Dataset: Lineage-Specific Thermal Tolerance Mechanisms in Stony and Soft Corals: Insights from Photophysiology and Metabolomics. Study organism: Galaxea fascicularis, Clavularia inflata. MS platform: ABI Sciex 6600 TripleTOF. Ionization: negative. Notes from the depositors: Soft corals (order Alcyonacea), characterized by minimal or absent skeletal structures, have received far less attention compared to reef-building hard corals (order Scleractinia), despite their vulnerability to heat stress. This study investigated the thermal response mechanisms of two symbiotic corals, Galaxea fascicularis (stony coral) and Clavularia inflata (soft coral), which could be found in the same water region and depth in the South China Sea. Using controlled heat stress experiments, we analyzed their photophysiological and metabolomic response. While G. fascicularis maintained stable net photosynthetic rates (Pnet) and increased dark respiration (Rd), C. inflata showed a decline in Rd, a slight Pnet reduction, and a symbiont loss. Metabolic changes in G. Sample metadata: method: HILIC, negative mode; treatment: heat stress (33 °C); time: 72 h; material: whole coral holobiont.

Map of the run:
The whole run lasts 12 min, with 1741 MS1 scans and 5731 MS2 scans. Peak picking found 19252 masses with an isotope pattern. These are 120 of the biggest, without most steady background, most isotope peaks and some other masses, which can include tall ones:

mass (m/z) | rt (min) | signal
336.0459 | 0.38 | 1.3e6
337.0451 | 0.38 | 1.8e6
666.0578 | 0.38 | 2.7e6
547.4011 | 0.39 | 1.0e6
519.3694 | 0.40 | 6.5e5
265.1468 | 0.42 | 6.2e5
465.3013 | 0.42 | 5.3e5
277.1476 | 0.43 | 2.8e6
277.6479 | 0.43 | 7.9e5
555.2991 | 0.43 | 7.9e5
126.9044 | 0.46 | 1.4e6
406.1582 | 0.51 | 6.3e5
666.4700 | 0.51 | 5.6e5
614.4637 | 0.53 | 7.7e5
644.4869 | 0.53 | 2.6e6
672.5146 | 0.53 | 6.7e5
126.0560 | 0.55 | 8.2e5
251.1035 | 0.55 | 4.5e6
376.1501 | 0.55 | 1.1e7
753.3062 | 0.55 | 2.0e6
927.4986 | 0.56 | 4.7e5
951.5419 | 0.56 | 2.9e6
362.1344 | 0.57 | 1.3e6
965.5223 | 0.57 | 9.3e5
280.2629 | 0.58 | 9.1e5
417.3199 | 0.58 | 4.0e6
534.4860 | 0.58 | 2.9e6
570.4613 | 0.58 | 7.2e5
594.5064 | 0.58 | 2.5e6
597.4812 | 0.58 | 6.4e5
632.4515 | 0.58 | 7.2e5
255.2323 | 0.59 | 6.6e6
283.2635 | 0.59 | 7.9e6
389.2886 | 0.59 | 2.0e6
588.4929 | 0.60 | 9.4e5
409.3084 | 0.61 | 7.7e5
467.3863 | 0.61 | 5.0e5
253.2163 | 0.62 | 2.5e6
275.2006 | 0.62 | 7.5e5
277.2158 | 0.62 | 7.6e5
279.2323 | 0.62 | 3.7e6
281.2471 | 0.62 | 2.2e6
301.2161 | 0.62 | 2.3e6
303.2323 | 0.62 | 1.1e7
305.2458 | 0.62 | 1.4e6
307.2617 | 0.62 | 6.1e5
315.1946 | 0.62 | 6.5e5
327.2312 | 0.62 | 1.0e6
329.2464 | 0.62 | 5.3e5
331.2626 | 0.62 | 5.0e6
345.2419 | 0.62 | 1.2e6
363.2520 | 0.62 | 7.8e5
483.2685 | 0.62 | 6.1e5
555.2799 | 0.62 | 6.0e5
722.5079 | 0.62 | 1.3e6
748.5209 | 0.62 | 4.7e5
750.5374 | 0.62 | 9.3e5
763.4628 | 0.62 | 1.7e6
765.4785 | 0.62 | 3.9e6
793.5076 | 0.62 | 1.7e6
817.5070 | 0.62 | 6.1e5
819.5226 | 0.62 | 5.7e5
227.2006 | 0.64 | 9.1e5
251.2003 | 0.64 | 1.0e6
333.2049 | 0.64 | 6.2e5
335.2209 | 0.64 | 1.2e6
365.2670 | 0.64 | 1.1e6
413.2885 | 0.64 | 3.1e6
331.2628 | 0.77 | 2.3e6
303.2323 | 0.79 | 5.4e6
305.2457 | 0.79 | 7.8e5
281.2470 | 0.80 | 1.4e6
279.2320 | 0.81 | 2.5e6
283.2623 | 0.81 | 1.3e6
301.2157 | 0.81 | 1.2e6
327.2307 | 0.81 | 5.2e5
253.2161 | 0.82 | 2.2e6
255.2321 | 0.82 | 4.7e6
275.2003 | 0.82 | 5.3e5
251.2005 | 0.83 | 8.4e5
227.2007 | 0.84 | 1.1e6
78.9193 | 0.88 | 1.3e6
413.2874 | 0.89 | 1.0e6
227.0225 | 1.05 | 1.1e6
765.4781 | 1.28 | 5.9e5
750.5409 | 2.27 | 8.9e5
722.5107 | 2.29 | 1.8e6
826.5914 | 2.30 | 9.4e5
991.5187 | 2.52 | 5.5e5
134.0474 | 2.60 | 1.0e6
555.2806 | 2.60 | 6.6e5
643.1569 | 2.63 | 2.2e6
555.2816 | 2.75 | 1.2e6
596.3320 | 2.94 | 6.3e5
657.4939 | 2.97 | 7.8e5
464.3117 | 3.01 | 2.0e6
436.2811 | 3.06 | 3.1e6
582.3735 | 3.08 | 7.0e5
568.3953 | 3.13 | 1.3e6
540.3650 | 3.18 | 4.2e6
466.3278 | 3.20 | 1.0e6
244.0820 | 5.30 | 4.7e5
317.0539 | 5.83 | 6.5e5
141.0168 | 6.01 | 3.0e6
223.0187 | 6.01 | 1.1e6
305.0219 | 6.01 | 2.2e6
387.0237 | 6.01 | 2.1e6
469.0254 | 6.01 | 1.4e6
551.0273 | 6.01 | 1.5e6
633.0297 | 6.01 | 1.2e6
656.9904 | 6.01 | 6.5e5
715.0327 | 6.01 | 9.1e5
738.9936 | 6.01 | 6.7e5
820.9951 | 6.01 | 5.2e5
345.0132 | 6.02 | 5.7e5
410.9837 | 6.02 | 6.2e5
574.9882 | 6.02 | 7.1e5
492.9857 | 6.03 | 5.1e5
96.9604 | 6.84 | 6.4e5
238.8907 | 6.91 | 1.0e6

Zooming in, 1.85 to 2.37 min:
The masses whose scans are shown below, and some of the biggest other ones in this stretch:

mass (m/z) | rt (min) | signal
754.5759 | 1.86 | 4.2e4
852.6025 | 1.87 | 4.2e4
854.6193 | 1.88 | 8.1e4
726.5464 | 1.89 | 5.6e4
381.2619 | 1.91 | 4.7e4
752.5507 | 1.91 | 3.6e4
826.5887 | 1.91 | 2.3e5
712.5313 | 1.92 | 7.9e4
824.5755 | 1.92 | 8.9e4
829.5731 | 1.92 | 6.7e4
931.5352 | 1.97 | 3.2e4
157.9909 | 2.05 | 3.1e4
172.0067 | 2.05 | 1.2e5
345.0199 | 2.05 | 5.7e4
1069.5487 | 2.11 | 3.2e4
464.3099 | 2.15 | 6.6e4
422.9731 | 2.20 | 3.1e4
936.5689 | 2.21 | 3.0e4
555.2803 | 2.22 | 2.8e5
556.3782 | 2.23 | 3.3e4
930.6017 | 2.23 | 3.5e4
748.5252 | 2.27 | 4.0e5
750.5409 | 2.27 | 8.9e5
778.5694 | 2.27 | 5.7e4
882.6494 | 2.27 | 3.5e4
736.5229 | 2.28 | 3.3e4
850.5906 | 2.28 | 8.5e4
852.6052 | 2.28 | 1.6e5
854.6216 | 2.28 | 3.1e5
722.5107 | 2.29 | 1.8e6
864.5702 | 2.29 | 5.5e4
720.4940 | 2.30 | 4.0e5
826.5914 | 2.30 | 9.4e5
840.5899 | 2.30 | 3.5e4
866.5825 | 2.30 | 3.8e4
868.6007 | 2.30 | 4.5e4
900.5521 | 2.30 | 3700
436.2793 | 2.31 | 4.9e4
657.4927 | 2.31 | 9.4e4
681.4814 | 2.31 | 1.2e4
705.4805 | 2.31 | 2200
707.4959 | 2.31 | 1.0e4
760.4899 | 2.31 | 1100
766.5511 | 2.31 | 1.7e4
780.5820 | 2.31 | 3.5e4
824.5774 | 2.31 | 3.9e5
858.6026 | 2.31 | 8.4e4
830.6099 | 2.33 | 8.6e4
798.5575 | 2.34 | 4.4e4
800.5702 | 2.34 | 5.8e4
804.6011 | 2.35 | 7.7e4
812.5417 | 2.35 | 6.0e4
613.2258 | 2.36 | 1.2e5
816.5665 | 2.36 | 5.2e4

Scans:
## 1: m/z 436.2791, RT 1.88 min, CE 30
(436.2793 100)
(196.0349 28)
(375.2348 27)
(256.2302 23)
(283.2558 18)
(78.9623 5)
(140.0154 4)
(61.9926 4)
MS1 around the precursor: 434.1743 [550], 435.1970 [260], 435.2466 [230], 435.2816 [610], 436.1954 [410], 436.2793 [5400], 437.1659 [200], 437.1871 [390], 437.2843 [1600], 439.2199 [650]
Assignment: Composition C21H43NO6P-; not identified further. This scan alone may not settle the call.

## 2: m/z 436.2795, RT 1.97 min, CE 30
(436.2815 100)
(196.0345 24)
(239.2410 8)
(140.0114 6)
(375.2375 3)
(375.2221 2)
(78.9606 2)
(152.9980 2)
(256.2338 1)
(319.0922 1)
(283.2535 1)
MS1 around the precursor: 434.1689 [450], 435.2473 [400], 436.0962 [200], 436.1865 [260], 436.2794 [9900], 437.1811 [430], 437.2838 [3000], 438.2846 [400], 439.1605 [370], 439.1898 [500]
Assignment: Composition C21H43NO6P-; not identified further. This scan alone may not settle the call.

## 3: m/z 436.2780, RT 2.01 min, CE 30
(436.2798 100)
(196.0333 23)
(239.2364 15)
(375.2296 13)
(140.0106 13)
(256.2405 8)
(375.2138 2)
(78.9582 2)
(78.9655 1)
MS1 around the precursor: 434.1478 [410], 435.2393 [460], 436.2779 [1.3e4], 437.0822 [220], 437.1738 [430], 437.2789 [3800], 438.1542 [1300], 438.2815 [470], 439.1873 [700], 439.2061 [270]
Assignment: Composition C21H43NO6P-; not identified further. Likely class: Glycerophospholipids.
Peaks:
- 436.2798 = precursor
- 375.2296 = C19H36O5P- (C2H7NO lost)
- 239.2364 = C16H31O-
- 140.0106 = C2H7NO4P-
- 78.9582 = O3P-

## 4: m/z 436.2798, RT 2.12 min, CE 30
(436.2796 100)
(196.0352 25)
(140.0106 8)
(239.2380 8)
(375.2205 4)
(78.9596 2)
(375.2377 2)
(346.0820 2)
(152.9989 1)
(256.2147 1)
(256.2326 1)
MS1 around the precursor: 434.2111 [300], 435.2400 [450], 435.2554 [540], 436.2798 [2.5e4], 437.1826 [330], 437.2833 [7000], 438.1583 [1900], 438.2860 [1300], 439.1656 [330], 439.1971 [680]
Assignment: Composition C21H43NO6P-; not identified further.

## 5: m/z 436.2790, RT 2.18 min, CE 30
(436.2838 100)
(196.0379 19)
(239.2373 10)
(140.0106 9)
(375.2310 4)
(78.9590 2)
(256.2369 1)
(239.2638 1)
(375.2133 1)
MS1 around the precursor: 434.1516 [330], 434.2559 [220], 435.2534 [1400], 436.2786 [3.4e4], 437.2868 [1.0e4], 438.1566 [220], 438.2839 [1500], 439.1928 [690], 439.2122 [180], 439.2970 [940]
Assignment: Composition C21H43NO6P-; not identified further. Likely class: Glycerophospholipids.
Peaks:
- 436.2838 = precursor
- 375.2310 = C19H36O5P- (C2H7NO lost)
- 239.2373 = C16H31O-
- 196.0379 = C5H11NO5P-
- 140.0106 = C2H7NO4P-
- 78.9590 = O3P-

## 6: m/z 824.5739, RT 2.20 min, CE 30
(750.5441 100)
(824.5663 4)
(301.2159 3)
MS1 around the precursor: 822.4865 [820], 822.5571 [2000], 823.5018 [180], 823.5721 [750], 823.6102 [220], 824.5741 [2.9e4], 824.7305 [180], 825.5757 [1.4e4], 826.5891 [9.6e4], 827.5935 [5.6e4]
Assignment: Ion formula probably C46H83NO9P-. Likely class: Glycerophospholipids. This scan alone may not settle the call.

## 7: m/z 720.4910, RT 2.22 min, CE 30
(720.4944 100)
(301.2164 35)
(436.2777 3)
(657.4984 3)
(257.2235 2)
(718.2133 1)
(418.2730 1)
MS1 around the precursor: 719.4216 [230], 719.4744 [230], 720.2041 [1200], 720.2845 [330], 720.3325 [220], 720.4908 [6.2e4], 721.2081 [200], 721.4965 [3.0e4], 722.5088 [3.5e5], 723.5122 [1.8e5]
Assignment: PE O-36:6, C41H72NO7P, [M-H]- (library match). (ether phosphatidylethanolamine).
Peaks:
- 720.4944 = precursor
- 418.2730 = C21H41NO5P-
- 301.2164 = C20H29O2-

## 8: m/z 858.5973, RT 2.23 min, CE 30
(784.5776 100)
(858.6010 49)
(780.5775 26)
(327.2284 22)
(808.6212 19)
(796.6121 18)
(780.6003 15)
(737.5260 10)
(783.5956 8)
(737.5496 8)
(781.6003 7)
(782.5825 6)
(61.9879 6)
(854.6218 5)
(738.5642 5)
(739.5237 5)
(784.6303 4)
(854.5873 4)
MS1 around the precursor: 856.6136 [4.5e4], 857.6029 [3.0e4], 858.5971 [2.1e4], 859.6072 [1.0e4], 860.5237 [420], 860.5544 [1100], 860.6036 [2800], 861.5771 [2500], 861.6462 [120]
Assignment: Ion formula probably C50H85NO8P-. This ion alone may not settle the call.
Peaks:
- 858.6010 = precursor
- 782.5825 = C48H81NO5P- (C2H4O3 lost)
- 780.6003 = C49H83NO4P- (CH2O4 lost)
- 737.5496 = C43H78O7P-
- 737.5260 = C46H74O5P-
- 327.2284 = C15H36O5P-

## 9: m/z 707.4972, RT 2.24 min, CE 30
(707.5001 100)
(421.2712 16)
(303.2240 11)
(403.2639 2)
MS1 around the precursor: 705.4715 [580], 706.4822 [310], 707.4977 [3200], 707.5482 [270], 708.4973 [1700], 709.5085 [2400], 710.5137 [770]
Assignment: A weak lead: PA O-38:5, C41H73O7P, [M-H]-.
Peaks:
- 707.5001 = precursor
- 421.2712 = C21H42O6P-
- 403.2639 = C21H40O5P-

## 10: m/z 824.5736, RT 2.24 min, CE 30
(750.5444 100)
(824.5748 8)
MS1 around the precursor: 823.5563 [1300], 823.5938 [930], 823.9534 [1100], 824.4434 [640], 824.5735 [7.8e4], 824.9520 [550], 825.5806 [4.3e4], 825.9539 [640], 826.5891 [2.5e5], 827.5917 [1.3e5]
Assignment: Composition C46H83NO9P-; not identified further. Likely class: Glycerophospholipids.

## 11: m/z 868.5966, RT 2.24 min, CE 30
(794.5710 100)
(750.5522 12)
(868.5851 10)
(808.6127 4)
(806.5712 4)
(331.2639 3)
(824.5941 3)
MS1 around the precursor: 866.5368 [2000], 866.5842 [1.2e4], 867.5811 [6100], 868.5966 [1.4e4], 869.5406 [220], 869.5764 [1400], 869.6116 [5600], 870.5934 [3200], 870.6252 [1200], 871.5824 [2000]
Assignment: Ion formula probably C48H87NO10P-.

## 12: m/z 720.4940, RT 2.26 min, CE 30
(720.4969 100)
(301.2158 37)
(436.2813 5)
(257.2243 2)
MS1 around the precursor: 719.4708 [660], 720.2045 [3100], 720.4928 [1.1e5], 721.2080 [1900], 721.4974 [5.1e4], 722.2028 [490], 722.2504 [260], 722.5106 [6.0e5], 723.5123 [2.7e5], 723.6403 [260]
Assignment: A weak lead: PE O-36:6, C41H72NO7P, [M-H]-.
Peaks:
- 720.4969 = precursor
- 436.2813 = C21H43NO6P-
- 301.2158 = C20H29O2-

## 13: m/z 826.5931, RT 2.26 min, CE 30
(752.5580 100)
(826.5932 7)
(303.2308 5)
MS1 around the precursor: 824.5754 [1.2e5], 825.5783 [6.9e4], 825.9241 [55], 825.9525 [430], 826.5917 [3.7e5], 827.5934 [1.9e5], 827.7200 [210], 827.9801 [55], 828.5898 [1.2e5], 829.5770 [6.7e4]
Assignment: Lipid PC O-36:4 (C44H82NO7P, [M+CH3COO]-); chains and positions are not fixed.
Peaks:
- 826.5932 = precursor
- 752.5580 = C43H79NO7P- (C3H6O2 lost)
- 303.2308 = C20H31O2-

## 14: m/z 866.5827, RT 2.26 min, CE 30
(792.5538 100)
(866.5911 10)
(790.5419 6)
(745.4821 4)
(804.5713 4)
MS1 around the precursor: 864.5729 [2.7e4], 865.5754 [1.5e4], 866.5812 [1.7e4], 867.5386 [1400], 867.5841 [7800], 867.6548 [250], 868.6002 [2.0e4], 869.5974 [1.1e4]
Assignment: A weak lead: PC 38:6, C46H80NO8P, [M+CH3COO]-. The selected precursor is its M+2 isotope peak.

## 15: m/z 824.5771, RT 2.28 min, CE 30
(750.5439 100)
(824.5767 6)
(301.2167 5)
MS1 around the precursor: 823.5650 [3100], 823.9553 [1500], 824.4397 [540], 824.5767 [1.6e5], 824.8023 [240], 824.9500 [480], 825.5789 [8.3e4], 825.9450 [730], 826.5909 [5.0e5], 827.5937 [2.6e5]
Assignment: Composition C46H83NO9P-; not identified further. Likely class: Glycerophospholipids.
Peaks:
- 824.5767 = precursor
- 301.2167 = C20H29O2-

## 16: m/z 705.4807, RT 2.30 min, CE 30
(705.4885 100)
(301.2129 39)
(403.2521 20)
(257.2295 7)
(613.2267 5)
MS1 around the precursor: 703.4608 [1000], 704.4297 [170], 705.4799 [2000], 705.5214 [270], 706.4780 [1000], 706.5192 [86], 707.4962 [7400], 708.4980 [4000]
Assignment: Ion formula probably C41H70O7P-.

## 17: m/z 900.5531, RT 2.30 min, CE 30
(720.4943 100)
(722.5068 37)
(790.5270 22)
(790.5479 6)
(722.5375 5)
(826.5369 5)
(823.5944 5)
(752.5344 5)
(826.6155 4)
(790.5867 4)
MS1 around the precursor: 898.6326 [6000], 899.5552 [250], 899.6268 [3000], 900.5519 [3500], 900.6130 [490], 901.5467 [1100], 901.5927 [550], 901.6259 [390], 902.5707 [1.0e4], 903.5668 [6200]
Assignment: Ion formula probably C48H84ClNO10P-. This ion alone may not settle the call.

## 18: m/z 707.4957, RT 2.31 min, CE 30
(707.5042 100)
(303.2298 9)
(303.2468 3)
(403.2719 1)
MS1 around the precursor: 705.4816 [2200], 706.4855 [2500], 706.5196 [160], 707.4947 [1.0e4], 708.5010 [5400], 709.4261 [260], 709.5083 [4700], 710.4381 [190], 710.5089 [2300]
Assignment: Ion formula probably C41H72O7P-.
Peaks:
- 707.5042 = precursor
- 303.2298 = C20H31O2-

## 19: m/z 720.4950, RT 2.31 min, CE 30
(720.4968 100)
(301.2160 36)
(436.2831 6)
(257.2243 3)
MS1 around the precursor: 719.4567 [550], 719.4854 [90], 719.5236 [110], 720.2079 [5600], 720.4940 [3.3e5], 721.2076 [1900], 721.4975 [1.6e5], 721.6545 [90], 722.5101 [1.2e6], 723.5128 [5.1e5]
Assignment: A weak lead: PE O-36:6, C41H72NO7P, [M-H]-.
Peaks:
- 720.4968 = precursor
- 436.2831 = C21H43NO6P-
- 301.2160 = C20H29O2-

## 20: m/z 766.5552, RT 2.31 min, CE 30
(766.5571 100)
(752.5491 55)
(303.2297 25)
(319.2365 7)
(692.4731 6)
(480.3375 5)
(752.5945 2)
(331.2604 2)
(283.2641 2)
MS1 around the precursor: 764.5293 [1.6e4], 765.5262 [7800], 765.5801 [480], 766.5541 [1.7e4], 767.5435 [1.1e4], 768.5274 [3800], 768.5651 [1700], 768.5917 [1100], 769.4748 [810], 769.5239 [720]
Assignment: A weak lead: PC 30:0, C38H76NO8P, [M+CH3COO]-. The selected precursor is its M+2 isotope peak.

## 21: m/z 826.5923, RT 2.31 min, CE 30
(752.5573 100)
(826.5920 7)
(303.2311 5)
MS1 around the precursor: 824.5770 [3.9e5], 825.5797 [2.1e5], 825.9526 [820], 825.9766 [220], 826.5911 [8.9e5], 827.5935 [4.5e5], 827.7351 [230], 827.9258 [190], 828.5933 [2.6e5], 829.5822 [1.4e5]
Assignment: Composition C46H85NO9P-; not identified further. Likely class: Glycerophospholipids.
Peaks:
- 826.5920 = precursor
- 752.5573 = C43H79NO7P- (C3H6O2 lost)
- 303.2311 = C20H31O2-

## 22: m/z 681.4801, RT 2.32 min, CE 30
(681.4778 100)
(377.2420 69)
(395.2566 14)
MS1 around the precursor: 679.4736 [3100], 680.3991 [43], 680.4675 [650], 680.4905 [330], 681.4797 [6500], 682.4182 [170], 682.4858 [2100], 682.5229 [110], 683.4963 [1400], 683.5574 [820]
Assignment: A weak lead: PA O-36:4, C39H71O7P, [M-H]-. This scan alone may not settle the call.
Peaks:
- 681.4778 = precursor
- 395.2566 = C19H40O6P-
- 377.2420 = C19H38O5P-

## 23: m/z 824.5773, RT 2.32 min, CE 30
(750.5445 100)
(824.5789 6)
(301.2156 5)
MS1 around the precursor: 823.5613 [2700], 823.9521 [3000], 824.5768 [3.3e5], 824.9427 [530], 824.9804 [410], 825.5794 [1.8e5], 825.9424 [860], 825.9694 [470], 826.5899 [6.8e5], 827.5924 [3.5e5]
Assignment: A weak lead: PC O-36:5, C44H80NO7P, [M+CH3COO]-.
Peaks:
- 824.5789 = precursor
- 301.2156 = C20H29O2-

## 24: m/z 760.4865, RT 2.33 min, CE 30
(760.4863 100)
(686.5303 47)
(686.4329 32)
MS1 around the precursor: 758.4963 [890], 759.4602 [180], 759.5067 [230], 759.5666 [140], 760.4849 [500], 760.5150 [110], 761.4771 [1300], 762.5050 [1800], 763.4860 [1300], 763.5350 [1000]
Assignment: Ion formula probably C41H72NNaO8P-. This ion alone may not settle the call.

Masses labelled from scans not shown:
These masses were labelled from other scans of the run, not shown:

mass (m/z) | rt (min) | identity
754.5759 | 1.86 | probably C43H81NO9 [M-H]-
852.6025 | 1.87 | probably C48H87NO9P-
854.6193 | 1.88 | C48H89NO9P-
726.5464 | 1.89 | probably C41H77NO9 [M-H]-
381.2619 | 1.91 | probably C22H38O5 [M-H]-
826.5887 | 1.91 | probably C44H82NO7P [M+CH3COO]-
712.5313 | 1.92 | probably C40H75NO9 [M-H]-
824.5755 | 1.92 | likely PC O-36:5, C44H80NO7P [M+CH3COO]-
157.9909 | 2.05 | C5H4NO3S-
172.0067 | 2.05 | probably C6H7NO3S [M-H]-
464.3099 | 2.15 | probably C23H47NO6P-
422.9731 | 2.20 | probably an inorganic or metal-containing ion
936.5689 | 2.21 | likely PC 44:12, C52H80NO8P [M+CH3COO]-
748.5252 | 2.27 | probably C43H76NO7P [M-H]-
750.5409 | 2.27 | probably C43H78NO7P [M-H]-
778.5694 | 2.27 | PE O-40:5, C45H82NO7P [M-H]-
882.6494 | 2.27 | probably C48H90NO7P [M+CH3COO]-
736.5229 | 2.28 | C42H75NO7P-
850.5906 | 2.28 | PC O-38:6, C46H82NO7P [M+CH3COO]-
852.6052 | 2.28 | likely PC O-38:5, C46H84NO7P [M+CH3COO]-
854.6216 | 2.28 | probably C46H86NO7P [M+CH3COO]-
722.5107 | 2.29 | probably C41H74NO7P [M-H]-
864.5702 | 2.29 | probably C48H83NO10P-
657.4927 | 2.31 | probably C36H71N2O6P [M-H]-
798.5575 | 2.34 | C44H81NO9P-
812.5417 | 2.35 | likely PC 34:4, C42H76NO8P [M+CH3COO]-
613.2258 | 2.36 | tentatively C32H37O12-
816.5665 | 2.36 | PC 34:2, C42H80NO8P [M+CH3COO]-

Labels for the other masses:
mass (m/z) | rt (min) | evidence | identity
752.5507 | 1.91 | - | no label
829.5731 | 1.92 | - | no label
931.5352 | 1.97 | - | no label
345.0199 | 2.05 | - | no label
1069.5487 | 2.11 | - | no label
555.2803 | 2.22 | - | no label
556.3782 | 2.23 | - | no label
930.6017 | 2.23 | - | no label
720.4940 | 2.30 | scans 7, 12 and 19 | putatively PE O-36:6, C41H72NO7P [M-H]-
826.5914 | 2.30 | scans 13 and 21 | PC O-36:4, C44H82NO7P [M+CH3COO]-
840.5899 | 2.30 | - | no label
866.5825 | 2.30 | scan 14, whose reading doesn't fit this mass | no label
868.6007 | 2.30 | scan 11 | tentatively C48H87NO10P-
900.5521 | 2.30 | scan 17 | tentatively C48H84ClNO10P-
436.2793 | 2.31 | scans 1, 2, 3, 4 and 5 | probably C21H43NO6P-
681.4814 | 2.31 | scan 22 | tentatively PA O-36:4, C39H71O7P [M-H]-
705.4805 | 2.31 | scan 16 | tentatively C41H70O7P-
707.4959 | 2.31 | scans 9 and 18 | tentatively PA O-38:5, C41H73O7P [M-H]-
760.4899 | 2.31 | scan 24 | tentatively C41H72NNaO8P-
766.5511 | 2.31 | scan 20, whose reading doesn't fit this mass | no label
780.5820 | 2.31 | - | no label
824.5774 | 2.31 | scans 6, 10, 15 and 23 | tentatively PC O-36:5, C44H80NO7P [M+CH3COO]-
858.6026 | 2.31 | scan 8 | tentatively C50H85NO8P-
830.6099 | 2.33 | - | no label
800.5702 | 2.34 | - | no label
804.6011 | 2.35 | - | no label